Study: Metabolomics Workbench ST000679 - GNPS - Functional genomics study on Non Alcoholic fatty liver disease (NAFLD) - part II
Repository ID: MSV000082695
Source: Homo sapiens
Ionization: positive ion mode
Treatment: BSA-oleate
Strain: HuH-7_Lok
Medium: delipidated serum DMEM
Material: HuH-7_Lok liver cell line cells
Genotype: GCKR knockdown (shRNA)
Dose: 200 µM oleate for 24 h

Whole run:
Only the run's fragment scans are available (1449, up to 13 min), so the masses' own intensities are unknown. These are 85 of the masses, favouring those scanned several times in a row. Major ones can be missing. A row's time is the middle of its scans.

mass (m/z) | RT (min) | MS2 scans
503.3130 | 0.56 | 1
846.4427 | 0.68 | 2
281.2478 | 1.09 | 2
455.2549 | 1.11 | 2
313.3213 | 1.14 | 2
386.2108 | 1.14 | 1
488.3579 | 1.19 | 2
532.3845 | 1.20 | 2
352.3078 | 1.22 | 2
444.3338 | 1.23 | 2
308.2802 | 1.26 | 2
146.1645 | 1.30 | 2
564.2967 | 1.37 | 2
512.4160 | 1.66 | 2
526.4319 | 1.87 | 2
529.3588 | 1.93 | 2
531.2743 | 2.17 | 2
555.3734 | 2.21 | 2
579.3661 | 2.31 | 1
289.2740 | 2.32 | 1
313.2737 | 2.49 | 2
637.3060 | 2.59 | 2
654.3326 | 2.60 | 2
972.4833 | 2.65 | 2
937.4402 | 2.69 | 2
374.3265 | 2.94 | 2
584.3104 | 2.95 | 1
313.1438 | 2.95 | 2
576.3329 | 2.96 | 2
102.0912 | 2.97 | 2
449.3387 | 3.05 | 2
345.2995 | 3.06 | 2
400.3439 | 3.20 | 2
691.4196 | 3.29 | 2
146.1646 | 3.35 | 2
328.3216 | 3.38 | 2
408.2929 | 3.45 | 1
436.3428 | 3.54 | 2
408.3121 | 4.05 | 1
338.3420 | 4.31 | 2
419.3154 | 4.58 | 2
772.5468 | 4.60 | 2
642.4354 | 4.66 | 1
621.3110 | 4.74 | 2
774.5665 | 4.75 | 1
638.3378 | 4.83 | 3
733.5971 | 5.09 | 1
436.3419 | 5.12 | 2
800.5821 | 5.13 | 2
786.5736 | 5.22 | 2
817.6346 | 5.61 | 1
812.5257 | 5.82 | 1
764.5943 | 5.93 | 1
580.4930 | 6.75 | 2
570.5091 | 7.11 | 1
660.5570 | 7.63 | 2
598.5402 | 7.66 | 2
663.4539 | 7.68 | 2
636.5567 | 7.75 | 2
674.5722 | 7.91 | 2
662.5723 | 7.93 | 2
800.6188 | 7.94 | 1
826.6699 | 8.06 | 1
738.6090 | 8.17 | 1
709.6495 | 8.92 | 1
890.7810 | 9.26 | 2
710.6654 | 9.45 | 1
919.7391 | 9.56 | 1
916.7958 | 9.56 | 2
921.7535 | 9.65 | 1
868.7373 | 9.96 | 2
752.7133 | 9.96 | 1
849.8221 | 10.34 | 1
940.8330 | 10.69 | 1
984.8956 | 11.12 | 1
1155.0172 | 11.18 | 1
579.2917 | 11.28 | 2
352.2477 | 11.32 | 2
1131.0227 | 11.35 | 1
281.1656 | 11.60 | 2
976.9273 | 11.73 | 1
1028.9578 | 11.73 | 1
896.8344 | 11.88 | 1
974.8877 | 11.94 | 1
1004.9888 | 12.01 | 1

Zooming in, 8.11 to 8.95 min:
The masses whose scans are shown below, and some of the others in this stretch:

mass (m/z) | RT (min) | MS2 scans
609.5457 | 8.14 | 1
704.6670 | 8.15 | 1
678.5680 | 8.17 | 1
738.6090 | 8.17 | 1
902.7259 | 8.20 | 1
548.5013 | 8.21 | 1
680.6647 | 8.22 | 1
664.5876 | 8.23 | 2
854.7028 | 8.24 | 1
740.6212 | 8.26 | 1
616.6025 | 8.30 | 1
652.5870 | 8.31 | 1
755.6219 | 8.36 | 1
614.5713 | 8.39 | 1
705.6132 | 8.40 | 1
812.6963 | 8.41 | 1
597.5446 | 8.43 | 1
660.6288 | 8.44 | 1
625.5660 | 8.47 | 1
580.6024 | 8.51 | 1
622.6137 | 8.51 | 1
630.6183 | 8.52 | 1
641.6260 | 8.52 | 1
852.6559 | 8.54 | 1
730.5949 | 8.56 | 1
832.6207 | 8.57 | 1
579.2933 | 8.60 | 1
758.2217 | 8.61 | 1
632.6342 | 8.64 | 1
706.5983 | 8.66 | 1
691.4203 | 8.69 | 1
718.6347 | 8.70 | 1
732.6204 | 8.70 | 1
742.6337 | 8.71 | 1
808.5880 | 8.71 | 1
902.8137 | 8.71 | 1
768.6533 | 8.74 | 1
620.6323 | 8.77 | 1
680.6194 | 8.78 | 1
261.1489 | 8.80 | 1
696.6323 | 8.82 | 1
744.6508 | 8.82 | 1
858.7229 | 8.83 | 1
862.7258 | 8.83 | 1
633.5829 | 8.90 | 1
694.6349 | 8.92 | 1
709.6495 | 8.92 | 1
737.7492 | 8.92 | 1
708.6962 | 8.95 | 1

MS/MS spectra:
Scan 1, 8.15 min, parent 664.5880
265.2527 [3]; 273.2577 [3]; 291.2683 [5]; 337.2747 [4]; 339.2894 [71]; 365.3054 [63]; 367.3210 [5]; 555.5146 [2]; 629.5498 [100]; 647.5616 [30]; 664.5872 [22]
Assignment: Level 3: DG 18:1_20:2 | C41H74O5 | [M+NH4]+.
Fragment ions: 664.5872: precursor; 647.5616: C41H75O5+ loss of NH3; 629.5498: C41H73O4+ loss of H2O + NH3; 367.3210: C23H43O3+; 365.3054: C23H41O3+; 339.2894: C21H39O3+; 291.2683: C20H35O+

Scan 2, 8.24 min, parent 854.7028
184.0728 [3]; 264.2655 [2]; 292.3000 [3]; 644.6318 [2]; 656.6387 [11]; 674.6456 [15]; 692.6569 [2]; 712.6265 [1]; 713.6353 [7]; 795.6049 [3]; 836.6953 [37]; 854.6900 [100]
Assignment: Tentatively the lipid HexCer 44:2;O3 (C50H95NO9, [M+H]+).
Fragment ions: 836.6953: C50H94NO8+ loss of H2O; 692.6569: C44H86NO4+; 674.6456: C44H84NO3+; 644.6318: C43H82NO2+; 292.3000: C20H38N+

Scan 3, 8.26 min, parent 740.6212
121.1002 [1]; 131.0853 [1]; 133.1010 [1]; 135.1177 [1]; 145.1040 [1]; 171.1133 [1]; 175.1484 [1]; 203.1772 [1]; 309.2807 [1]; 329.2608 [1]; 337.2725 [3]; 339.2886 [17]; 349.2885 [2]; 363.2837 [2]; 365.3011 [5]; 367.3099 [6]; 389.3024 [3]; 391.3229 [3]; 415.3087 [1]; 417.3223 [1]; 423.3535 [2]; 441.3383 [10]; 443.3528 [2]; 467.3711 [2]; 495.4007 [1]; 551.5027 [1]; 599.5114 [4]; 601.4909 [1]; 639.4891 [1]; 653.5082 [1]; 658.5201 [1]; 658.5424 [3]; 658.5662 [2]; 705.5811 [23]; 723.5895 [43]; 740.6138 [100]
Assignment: Lipid: DG 18:1_26:6 (C47H78O5, [M+NH4]+).
Fragment ions: 740.6138: precursor; 723.5895: C47H79O5+ loss of NH3; 705.5811: C47H77O4+ loss of H2O + NH3; 658.5424: C41H72NO5+ loss of C6H10; 467.3711: C28H51O5+; 443.3528: C29H47O3+; 441.3383: C29H45O3+; 389.3024: C25H41O3+; 349.2885: C26H37+; 339.2886: C21H39O3+; 337.2725: C21H37O3+

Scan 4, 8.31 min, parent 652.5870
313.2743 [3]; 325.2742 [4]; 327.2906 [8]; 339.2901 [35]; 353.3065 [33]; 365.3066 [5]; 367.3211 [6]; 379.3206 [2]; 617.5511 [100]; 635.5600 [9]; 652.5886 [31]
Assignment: Composition C40H78NO5+; not identified further. Likely class: Glycerolipids.
Fragment ions: 652.5886: precursor; 635.5600: C40H75O5+ loss of NH3; 617.5511: C40H73O4+ loss of H2O + NH3; 367.3211: C23H43O3+; 365.3066: C23H41O3+; 339.2901: C21H39O3+; 327.2906: C20H39O3+

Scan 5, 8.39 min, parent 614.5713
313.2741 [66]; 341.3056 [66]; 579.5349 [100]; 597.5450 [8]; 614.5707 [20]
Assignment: DG 16:0_18:0, C37H72O5, [M+NH4]+; diacylglycerol by its class-specific fragments.
Fragment ions: 614.5707: precursor; 597.5450: C37H73O5+ loss of NH3; 579.5349: C37H71O4+ loss of H2O + NH3; 341.3056: C21H41O3+; 313.2741: C19H37O3+

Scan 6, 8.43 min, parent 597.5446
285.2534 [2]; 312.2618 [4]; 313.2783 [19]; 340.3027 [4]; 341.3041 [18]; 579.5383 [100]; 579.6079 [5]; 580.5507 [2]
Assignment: Appears at about the same time as scan 5, and together they fit one molecule, C37H72O5, as [M+NH4]+ there and [M+H]+ here. So this ion is probably C37H73O5+.

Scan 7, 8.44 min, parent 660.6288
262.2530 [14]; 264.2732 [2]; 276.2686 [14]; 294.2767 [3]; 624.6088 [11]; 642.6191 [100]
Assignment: Ion C43H82NO3+, likely [M+H]+ of C43H81NO3; structure open. Likely class: Sphingolipids.
Fragment ions: 642.6191: C43H80NO2+ loss of H2O; 624.6088: C43H78NO+ loss of 2 H2O; 276.2686: C19H34N+; 262.2530: C18H32N+

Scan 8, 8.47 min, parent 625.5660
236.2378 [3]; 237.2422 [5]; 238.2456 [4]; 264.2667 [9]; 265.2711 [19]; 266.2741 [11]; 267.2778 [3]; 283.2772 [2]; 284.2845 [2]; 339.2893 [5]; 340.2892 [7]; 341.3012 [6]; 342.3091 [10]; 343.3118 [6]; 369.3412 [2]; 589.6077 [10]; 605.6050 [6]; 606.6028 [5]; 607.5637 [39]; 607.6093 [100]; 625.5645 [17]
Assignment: Tentative composition C39H75O5+. The selected precursor is its M+2 isotope peak.

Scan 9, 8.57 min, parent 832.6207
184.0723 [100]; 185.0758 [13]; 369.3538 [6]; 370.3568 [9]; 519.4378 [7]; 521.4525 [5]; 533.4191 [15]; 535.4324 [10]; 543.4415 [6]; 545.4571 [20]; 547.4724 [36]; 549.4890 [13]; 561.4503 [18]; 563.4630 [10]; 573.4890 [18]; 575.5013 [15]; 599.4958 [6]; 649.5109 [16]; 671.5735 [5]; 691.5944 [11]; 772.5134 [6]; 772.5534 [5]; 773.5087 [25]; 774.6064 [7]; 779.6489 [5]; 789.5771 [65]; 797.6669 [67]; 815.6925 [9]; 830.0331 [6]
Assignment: Formula only (level 4): ion C49H87NO7P+; adduct uncertain.
Fragment ions: 789.5771: C47H82O7P+ loss of C2H5N; 575.5013: C37H67O4+; 573.4890: C37H65O4+; 549.4890: C35H65O4+; 547.4724: C35H63O4+; 545.4571: C35H61O4+; 543.4415: C35H59O4+; 521.4525: C33H61O4+; 519.4378: C33H59O4+; 184.0723: C5H15NO4P+

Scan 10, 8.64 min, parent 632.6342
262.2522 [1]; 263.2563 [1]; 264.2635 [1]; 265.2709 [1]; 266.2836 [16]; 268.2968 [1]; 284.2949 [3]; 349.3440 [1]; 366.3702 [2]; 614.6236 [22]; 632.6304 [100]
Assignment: Composition C42H82NO2+; not identified further.
Fragment ions: 632.6304: precursor; 614.6236: C42H80NO+ loss of H2O; 366.3702: C24H48NO+; 284.2949: C18H38NO+; 266.2836: C18H36N+

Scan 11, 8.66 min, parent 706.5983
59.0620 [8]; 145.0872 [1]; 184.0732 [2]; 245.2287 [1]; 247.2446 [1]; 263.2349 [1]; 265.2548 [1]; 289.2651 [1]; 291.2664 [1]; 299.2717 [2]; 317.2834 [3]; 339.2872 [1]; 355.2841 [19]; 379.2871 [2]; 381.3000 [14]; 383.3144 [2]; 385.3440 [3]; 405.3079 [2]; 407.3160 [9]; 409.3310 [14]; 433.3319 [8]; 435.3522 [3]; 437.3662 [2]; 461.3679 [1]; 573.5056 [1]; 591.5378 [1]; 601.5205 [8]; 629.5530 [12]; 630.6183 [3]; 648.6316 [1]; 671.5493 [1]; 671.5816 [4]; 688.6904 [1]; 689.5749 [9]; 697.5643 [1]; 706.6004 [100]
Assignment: Composition C43H80NO6+; not identified further. Likely class: Glycerolipids.
Fragment ions: 706.6004: precursor; 689.5749: C43H77O6+ loss of NH3; 671.5816: C43H77NO4+•; 629.5530: C41H73O4+ loss of C2H7NO2; 433.3319: C27H45O4+; 409.3310: C25H45O4+; 407.3160: C25H43O4+; 385.3440: C27H45O+; 383.3144: C23H43O4+; 381.3000: C23H41O4+; 355.2841: C21H39O4+; 339.2872: C21H39O3+; 317.2834: C22H37O+; 299.2717: C22H35+; 291.2664: C20H35O+; 263.2349: C18H31O+

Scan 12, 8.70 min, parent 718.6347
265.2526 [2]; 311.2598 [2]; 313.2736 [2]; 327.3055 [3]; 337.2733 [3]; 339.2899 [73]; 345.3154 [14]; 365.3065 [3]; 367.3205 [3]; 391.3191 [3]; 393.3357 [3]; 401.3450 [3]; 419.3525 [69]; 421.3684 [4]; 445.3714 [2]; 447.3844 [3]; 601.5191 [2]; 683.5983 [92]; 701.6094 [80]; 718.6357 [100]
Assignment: Fragments are those of a diacylglycerol. Mass fits DG 18:1_24:3, C45H80O5, as [M+NH4]+.
Fragment ions: 718.6357: precursor; 701.6094: C45H81O5+ loss of NH3; 683.5983: C45H79O4+ loss of H2O + NH3; 421.3684: C27H49O3+; 419.3525: C27H47O3+; 345.3154: C24H41O+; 339.2899: C21H39O3+

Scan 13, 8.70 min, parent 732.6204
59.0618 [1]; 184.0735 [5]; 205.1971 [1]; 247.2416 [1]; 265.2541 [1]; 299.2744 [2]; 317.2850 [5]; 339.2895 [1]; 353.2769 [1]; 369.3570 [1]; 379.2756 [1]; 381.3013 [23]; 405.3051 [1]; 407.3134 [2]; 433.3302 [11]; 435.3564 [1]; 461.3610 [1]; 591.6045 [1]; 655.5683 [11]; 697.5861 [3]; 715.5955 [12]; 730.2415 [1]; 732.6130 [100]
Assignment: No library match. Formula candidates: C44H82N3O5+ 0.25. Neutral losses: NH3 to 715.5955.

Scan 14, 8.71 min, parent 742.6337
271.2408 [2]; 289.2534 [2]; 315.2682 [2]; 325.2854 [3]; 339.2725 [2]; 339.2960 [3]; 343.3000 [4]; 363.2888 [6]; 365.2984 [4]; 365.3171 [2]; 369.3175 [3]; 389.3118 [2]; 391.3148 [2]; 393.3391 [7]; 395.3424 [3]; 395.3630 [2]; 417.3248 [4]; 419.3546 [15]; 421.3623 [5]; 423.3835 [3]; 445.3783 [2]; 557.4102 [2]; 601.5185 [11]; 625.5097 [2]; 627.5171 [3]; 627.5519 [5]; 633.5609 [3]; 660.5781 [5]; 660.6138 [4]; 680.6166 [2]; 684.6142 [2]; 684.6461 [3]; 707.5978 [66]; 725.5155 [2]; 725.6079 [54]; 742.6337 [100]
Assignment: Level 3: DG 44:6 | C47H80O5 | [M+NH4]+.
Fragment ions: 742.6337: precursor; 725.6079: C47H81O5+ loss of NH3; 707.5978: C47H79O4+ loss of H2O + NH3; 633.5609: C44H73O2+; 627.5519: C45H71O+; 601.5185: C39H69O4+; 393.3391: C28H43N+•; 363.2888: C23H39O3+; 343.3000: C24H39O+

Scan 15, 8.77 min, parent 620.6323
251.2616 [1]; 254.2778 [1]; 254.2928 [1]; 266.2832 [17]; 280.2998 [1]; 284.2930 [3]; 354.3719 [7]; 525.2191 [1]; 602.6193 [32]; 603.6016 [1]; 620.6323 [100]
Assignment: Composition C41H82NO2+; not identified further. Likely class: Sphingolipids.
Fragment ions: 620.6323: precursor; 602.6193: C41H80NO+ loss of H2O; 354.3719: C23H48NO+; 284.2930: C18H38NO+; 266.2832: C18H36N+

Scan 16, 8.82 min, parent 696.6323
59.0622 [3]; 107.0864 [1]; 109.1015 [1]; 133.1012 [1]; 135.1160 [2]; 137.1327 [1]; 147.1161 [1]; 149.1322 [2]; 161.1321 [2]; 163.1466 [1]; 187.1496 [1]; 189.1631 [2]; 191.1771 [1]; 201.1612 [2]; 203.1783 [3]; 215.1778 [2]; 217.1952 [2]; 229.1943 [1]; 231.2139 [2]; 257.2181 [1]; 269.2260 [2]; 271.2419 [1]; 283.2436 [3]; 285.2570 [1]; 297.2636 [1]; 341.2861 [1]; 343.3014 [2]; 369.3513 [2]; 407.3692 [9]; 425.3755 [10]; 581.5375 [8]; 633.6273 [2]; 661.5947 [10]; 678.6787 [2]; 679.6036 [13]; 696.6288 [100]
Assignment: Ion C46H82NO3+, likely [M+NH4]+ of C46H78O3; structure open.
Fragment ions: 696.6288: precursor; 679.6036: C46H79O3+ loss of NH3; 661.5947: C46H77O2+ loss of H2O + NH3; 425.3755: C30H49O+; 407.3692: C30H47+; 369.3513: C27H45+; 285.2570: C21H33+; 271.2419: C20H31+; 269.2260: C20H29+; 229.1943: C17H25+; 217.1952: C16H25+; 215.1778: C16H23+; 203.1783: C15H23+; 189.1631: C14H21+; 161.1321: C12H17+; 149.1322: C11H17+; 147.1161: C11H15+; 137.1327: C10H17+; 135.1160: C10H15+; 133.1012: C10H13+; 109.1015: C8H13+; 107.0864: C8H11+

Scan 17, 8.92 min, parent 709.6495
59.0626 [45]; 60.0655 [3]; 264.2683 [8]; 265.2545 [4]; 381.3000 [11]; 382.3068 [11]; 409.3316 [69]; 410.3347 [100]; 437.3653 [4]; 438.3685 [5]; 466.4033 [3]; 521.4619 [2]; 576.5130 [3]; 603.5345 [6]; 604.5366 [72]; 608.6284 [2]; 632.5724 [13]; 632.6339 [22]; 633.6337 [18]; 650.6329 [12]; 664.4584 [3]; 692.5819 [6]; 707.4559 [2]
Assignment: Tentative composition C43H85N2O5+. Another ion of the same compound would help confirm this.

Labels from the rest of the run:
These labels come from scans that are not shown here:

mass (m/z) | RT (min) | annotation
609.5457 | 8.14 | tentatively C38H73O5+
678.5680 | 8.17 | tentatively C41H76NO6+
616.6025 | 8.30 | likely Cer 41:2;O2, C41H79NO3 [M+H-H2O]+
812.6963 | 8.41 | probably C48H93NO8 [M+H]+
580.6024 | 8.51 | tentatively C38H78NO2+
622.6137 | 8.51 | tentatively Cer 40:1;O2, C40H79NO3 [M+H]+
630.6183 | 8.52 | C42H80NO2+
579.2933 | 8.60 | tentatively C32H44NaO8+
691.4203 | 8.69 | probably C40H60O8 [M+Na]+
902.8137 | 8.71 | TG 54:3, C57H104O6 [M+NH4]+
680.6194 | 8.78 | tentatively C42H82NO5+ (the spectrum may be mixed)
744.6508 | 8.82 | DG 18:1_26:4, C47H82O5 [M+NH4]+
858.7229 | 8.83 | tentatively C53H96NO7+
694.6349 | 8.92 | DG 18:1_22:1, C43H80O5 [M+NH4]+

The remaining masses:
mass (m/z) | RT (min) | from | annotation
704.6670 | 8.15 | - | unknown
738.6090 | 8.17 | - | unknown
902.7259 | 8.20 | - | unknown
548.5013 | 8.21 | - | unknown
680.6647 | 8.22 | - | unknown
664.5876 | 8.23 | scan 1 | DG 18:1_20:2, C41H74O5 [M+NH4]+
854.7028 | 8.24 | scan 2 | tentatively HexCer 44:2;O3, C50H95NO9 [M+H]+
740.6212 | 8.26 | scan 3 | DG 18:1_26:6, C47H78O5 [M+NH4]+
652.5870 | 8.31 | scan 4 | C40H78NO5+
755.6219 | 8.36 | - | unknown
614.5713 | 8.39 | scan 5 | DG 16:0_18:0, C37H72O5 [M+NH4]+
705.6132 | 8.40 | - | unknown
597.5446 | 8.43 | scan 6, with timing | probably [M+H]+ of the molecule that gives 614.5713 (DG 16:0_18:0)
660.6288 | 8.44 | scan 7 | probably C43H81NO3 [M+H]+
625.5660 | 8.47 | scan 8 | perhaps an isotope peak of C39H75O5+
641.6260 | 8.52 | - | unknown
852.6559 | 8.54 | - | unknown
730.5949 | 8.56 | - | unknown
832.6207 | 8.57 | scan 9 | C49H87NO7P+
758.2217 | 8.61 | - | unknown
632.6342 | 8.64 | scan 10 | C42H82NO2+
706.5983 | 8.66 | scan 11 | C43H80NO6+
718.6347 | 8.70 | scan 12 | DG 18:1_24:3, C45H80O5 [M+NH4]+
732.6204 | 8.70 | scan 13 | unknown
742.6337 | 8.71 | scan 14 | DG 44:6, C47H80O5 [M+NH4]+
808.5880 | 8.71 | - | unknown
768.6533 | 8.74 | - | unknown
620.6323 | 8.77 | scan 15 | C41H82NO2+
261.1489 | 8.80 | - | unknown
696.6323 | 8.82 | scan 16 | probably C46H78O3 [M+NH4]+
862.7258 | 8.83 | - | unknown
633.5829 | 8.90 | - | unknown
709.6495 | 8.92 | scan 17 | tentatively C43H85N2O5+
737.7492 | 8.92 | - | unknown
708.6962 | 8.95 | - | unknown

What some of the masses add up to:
- At 8.39 min, 2 masses probably come from one molecule, DG 16:0_18:0 (C37H72O5): 614.5713 [M+NH4]+ and 597.5446 [M+H]+.